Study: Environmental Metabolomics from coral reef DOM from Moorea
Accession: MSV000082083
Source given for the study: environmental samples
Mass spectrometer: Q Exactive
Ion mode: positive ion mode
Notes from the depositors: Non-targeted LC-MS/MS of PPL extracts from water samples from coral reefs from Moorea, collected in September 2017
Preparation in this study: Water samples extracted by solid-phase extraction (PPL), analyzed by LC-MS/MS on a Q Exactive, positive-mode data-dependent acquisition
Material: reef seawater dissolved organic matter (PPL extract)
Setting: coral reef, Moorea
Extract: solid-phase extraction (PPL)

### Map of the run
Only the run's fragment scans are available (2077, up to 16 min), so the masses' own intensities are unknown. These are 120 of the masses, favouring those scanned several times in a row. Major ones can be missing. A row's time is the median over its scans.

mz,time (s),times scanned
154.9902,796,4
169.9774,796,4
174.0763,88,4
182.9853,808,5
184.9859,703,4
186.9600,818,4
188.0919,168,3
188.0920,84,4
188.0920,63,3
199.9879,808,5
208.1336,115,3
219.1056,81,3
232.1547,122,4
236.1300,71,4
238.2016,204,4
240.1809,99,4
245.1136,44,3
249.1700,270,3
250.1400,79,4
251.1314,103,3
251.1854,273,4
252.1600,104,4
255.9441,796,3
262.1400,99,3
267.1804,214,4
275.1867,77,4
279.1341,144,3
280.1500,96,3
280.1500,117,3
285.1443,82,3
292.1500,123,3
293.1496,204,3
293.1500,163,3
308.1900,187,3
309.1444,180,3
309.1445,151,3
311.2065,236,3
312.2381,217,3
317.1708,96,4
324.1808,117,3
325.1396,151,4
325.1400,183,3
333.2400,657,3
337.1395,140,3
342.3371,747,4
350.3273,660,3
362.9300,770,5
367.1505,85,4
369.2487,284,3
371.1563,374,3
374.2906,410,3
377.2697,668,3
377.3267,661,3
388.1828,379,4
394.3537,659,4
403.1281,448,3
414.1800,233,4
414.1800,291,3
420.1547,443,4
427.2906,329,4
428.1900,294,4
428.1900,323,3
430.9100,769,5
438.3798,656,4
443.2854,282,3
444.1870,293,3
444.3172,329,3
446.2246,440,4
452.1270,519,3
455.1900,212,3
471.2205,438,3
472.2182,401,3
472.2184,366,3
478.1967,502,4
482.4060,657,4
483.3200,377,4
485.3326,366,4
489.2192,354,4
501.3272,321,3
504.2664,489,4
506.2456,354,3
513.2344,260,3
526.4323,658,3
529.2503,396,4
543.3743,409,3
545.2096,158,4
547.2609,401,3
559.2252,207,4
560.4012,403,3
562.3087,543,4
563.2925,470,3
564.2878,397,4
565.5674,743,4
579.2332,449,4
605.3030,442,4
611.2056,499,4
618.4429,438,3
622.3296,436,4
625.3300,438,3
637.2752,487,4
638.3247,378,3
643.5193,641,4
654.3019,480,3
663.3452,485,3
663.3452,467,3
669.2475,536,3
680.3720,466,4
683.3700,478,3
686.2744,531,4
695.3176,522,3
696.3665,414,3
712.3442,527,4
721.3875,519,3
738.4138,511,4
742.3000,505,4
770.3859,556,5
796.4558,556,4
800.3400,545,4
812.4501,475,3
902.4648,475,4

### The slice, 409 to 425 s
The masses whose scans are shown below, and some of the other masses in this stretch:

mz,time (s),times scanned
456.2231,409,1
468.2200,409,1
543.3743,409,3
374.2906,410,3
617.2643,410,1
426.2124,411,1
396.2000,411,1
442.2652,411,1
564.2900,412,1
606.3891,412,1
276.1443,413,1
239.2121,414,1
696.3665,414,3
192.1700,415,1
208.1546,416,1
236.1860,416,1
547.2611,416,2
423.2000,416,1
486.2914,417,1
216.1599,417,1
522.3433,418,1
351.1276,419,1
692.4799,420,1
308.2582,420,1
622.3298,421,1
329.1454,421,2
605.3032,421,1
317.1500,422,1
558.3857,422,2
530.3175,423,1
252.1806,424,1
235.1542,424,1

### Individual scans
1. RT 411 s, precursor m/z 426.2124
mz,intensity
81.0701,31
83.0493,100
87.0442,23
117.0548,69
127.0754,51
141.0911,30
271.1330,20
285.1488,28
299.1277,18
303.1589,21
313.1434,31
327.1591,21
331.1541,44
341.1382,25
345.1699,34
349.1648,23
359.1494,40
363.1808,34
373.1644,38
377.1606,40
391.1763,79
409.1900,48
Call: C21H32NO8+; most likely C21H28O8 as [M+NH4]+. No structure assigned. Confidence 0.97.
Fragment ions: 391.1763 C21H27O7+ | 377.1606 C20H25O7+ | 373.1644 C21H25O6+ | 363.1808 C20H27O6+ | 359.1494 C20H23O6+ | 349.1648 C19H25O6+ | 345.1699 C20H25O5+ | 341.1382 C20H21O5+ | 331.1541 C19H23O5+ | 327.1591 C20H23O4+ | 313.1434 C19H21O4+ | 303.1589 C18H23O4+ | 299.1277 C18H19O4+ | 285.1488 C18H21O3+ | 141.0911 C8H13O2+ | 127.0754 C7H11O2+ | 117.0548 C5H9O3+ | 87.0442 C4H7O2+ | 83.0493 C5H7O+ | 81.0701 C6H9+

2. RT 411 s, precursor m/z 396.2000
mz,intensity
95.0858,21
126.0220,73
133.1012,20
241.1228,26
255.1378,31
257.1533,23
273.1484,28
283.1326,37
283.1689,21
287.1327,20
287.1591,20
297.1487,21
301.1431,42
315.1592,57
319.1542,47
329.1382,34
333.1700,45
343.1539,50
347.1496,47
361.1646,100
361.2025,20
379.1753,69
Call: Composition C18H31NNaO7+; not identified further. This ion alone may not settle the call.

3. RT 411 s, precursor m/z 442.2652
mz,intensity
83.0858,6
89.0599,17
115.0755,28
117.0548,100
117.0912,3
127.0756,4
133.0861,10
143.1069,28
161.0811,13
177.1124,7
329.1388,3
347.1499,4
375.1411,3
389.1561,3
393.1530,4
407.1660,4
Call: C19H40NO10+; most likely C19H36O10 as [M+NH4]+. No structure assigned. Confidence 0.99.
Fragment ions: 177.1124 C8H17O4+ | 161.0811 C7H13O4+ | 143.1069 C8H15O2+ | 133.0861 C6H13O3+ | 117.0548 C5H9O3+ | 115.0755 C6H11O2+ | 89.0599 C4H9O2+ | 83.0858 C6H11+

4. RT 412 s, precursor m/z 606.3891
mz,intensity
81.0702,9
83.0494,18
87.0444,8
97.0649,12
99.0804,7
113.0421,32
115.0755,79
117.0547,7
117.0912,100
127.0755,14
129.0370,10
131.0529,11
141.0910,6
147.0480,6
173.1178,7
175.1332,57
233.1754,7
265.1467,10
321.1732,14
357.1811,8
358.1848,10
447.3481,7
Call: Fragments with one fitting formula: 173.1178 C9H17O3+, 141.0910 C8H13O2+, 127.0755 C7H11O2+, 117.0912 C6H13O2+, 117.0547 C5H9O3+, 115.0755 C6H11O2+, 99.0804 C6H11O+, 97.0649 C6H9O+, 87.0444 C4H7O2+, 83.0494 C5H7O+, 81.0702 C6H9+.

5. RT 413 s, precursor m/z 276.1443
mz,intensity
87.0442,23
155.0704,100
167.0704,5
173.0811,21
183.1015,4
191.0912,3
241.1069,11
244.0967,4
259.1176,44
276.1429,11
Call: Composition C12H22NO6+; not identified further. Confidence 1.00.
Fragment ions: 276.1429 precursor | 259.1176 C12H19O6+ | 241.1069 C12H17O5+ | 173.0811 C8H13O4+ | 167.0704 C9H11O3+ | 155.0704 C8H11O3+ | 87.0442 C4H7O2+

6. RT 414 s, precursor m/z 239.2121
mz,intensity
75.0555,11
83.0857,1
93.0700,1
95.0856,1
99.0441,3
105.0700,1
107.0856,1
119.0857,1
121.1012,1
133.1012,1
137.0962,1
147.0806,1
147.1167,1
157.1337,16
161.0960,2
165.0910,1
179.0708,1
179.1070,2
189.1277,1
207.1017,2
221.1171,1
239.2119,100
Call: C14H27N2O+; most likely C14H26N2O as [M+H]+. No structure assigned. Confidence 0.89.
Fragment ions: 239.2119 precursor | 157.1337 C8H17N2O+ | 147.1167 C11H15+ | 137.0962 C9H13O+ | 119.0857 C9H11+ | 107.0856 C8H11+ | 105.0700 C8H9+ | 95.0856 C7H11+ | 83.0857 C6H11+ | 75.0555 C2H7N2O+

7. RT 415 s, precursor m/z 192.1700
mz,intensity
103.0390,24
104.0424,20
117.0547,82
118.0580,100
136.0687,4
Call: No confident match or formula.

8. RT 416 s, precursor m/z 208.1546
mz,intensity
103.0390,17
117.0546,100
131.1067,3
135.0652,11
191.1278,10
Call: C9H22NO4+; most likely C9H18O4 as [M+NH4]+. No structure assigned. Much of the strong signal is not assigned to this ion.

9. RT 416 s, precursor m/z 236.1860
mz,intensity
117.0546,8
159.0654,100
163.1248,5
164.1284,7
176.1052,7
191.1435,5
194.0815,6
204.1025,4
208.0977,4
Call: Best ion formula, uncertain: C11H26NO4+. The call may need more than this one scan. Much of the strong signal is not assigned to this ion.

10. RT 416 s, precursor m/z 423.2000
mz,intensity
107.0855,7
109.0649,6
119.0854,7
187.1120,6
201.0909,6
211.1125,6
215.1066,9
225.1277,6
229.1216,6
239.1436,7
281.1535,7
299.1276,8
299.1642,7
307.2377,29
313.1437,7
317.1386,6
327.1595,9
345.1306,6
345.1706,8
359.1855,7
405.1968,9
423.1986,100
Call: Fragments with one fitting formula: 119.0854 C9H11+, 109.0649 C7H9O+, 107.0855 C8H11+.

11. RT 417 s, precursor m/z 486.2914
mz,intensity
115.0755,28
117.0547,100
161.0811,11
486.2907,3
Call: C21H44NO11+; most likely C21H40O11 as [M+NH4]+. No structure assigned. Confidence 0.96. Class: Carboxylic acids and derivatives.
Structure candidates, most likely first: C=COCCOCCOCCOCCOCCOCCOCCOCCOCC(=O)OC as [M+NH4]+ 50% | COC(=O)COCCOCCOCCOCCOCCOCCOCCOCCOCCN as [M+H]+ 5% | other 45%
Fragment ions: 486.2907 precursor | 161.0811 C7H13O4+ | 117.0547 C5H9O3+ | 115.0755 C6H11O2+

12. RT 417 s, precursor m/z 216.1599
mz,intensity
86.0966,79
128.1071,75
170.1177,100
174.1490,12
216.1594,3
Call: [M+H]+ of C11H21NO3: Ethyl 3-(N-butylacetamido)propionate, CCCCN(CCC(=O)OCC)C(C)=O. Confidence 0.96.
Structure candidates for C11H21NO3 [M+H]+, most likely first: Ethyl 3-(N-butylacetamido)propionate, CCCCN(CCC(=O)OCC)C(C)=O 96% | other 4%
Fragment ions: 216.1594 precursor | 174.1490 C9H20NO2+ | 170.1177 C9H16NO2+ | 128.1071 C7H14NO+ (piece *CN(CCCC)C(C)=O) | 86.0966 C5H12N+

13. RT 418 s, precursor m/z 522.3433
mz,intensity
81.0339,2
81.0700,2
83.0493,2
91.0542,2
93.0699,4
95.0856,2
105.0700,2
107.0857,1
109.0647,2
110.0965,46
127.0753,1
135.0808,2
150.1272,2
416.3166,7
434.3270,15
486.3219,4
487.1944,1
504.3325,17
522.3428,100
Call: Composition C29H48NO7+; not identified further. Confidence 0.99.
Fragment ions: 522.3428 precursor | 504.3325 C29H46NO6+ | 486.3219 C29H44NO5+ | 434.3270 C26H44NO4+ | 416.3166 C26H42NO3+ | 110.0965 C7H12N+ | 109.0647 C7H9O+ | 93.0699 C7H9+ | 83.0493 C5H7O+ | 81.0700 C6H9+

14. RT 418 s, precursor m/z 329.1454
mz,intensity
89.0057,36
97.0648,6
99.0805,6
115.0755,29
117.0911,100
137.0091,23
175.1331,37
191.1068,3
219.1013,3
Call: Formula candidates: C13H29O5S2+ 0.22. Fragments with one fitting formula: 117.0911 C6H13O2+, 115.0755 C6H11O2+, 99.0805 C6H11O+, 97.0648 C6H9O+.

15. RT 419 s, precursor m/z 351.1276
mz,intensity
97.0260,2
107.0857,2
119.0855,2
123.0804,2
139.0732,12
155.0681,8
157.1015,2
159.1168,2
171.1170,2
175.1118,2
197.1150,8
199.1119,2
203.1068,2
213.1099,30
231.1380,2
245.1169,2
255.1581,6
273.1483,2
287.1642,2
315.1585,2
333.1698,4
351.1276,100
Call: Fragments with one fitting formula: 171.1170 C13H15+, 159.1168 C12H15+, 157.1015 C12H13+, 123.0804 C8H11O+, 119.0855 C9H11+, 107.0857 C8H11+.

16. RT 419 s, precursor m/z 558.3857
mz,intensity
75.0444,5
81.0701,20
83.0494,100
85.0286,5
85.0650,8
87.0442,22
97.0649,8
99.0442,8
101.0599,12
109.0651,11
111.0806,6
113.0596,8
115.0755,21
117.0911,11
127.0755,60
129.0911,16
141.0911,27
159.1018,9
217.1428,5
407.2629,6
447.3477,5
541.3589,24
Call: C26H56NO11+; most likely C26H52O11 as [M+NH4]+. No structure assigned. Confidence 0.95.
Fragment ions: 541.3589 C26H53O11+ | 217.1428 C11H21O4+ | 159.1018 C8H15O3+ | 141.0911 C8H13O2+ | 129.0911 C7H13O2+ | 127.0755 C7H11O2+ | 117.0911 C6H13O2+ | 115.0755 C6H11O2+ | 113.0596 C6H9O2+ | 111.0806 C7H11O+ | 109.0651 C7H9O+ | 101.0599 C5H9O2+ | 99.0442 C5H7O2+ | 97.0649 C6H9O+ | 87.0442 C4H7O2+ | 85.0650 C5H9O+ | 85.0286 C4H5O2+ | 83.0494 C5H7O+ | 81.0701 C6H9+ | 75.0444 C3H7O2+

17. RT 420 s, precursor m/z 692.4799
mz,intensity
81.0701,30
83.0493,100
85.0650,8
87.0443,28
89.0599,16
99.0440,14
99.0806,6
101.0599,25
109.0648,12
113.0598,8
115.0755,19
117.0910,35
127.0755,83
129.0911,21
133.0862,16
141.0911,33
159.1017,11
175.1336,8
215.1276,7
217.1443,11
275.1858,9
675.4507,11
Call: Fragments with one fitting formula: 159.1017 C8H15O3+, 141.0911 C8H13O2+, 133.0862 C6H13O3+, 129.0911 C7H13O2+, 127.0755 C7H11O2+, 117.0910 C6H13O2+, 115.0755 C6H11O2+, 113.0598 C6H9O2+, 109.0648 C7H9O+, 101.0599 C5H9O2+, 99.0806 C6H11O+, 99.0440 C5H7O2+, 89.0599 C4H9O2+, 87.0443 C4H7O2+, 85.0650 C5H9O+, 83.0493 C5H7O+, 81.0701 C6H9+.

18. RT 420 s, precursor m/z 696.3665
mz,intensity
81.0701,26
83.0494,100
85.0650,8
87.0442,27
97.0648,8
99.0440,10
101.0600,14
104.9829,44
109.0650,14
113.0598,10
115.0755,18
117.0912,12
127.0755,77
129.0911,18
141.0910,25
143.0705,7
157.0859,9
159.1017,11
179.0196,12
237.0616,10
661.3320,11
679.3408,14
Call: Formula candidates: C29H62NO13S2+ 0.09. Neutral losses: NH3 to 679.3408. Fragments with one fitting formula: 159.1017 C8H15O3+, 157.0859 C8H13O3+, 143.0705 C7H11O3+, 141.0910 C8H13O2+, 129.0911 C7H13O2+, 127.0755 C7H11O2+, 117.0912 C6H13O2+, 115.0755 C6H11O2+, 113.0598 C6H9O2+, 109.0650 C7H9O+, 101.0600 C5H9O2+, 99.0440 C5H7O2+, 97.0648 C6H9O+, 87.0442 C4H7O2+, 85.0650 C5H9O+, 83.0494 C5H7O+, 81.0701 C6H9+.

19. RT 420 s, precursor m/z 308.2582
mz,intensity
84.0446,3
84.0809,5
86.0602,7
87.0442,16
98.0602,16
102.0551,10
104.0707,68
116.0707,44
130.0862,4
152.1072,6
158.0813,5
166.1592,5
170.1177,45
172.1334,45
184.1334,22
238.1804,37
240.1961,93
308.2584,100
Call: Composition C19H34NO2+; not identified further. Confidence 1.00.
Fragment ions: 308.2584 precursor | 240.1961 C14H26NO2+ | 238.1804 C14H24NO2+ | 184.1334 C10H18NO2+ | 172.1334 C9H18NO2+ | 170.1177 C9H16NO2+ | 166.1592 C11H20N+ | 152.1072 C9H14NO+ | 130.0862 C6H12NO2+ | 116.0707 C5H10NO2+ | 104.0707 C4H10NO2+ | 102.0551 C4H8NO2+ | 98.0602 C5H8NO+ | 87.0442 C4H7O2+ | 86.0602 C4H8NO+ | 84.0809 C5H10N+

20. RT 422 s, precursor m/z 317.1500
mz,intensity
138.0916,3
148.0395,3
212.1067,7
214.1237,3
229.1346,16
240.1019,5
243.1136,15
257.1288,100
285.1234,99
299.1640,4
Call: C17H21N2O4+; most likely C17H20N2O4 as [M+H]+. No structure assigned. Confidence 0.84.
Fragment ions: 285.1234 C16H17N2O3+ | 257.1288 C15H17N2O2+ | 243.1136 C14H15N2O2+ | 240.1019 C15H14NO2+ | 229.1346 C14H17N2O+ | 212.1067 C14H14NO+

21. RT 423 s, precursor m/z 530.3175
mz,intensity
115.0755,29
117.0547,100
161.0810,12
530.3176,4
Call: C23H48NO12+; most likely C23H44O12 as [M+NH4]+. No structure assigned. Confidence 0.95.
Structure candidates, most likely first: C=COCCOCCOCCOCCOCCOCCOCCOCCOCCOCC(=O)OC as [M+NH4]+ 39% | COC(=O)COCCOCCOCCOCCOCCOCCOCCOCCOCCOCCN as [M+H]+ 3% | COC(=O)COCCOCCOCCOCCOCCOCCOCCOCC(=O)OC(C)(C)C as [M+NH4]+ 3% | other 55%
Fragment ions: 530.3176 precursor | 161.0810 C7H13O4+ | 117.0547 C5H9O3+ | 115.0755 C6H11O2+

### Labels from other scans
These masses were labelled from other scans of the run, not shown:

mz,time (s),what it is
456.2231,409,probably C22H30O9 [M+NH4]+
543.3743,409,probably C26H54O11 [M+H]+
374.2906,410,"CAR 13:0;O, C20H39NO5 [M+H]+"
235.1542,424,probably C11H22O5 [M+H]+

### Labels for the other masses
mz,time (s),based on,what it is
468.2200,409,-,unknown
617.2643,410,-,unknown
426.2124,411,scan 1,probably C21H28O8 [M+NH4]+
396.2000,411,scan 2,probably C18H31NNaO7+
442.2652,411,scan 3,probably C19H36O10 [M+NH4]+
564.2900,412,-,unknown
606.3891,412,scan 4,unknown
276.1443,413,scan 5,C12H22NO6+
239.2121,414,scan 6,probably C14H26N2O [M+H]+
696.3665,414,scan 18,unknown
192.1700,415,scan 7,unknown
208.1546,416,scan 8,probably C9H18O4 [M+NH4]+ (the spectrum may be mixed)
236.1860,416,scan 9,tentatively C11H26NO4+ (the spectrum may be mixed)
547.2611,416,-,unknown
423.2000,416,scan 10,unknown
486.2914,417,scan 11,probably C21H40O11 [M+NH4]+
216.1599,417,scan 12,"Ethyl 3-(N-butylacetamido)propionate, C11H21NO3 [M+H]+"
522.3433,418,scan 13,C29H48NO7+
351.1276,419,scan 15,unknown
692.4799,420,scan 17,unknown
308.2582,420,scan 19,C19H34NO2+
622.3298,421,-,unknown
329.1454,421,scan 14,unknown
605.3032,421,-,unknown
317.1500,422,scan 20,probably C17H20N2O4 [M+H]+
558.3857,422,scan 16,probably C26H52O11 [M+NH4]+
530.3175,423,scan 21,probably C23H44O12 [M+NH4]+
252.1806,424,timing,probably [M+NH4]+ of the molecule that gives 235.1542 (C11H22O5)

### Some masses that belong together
- At 424 s, 2 masses probably come from one molecule, C11H22O5: 235.1542 [M+H]+ and 252.1806 [M+NH4]+.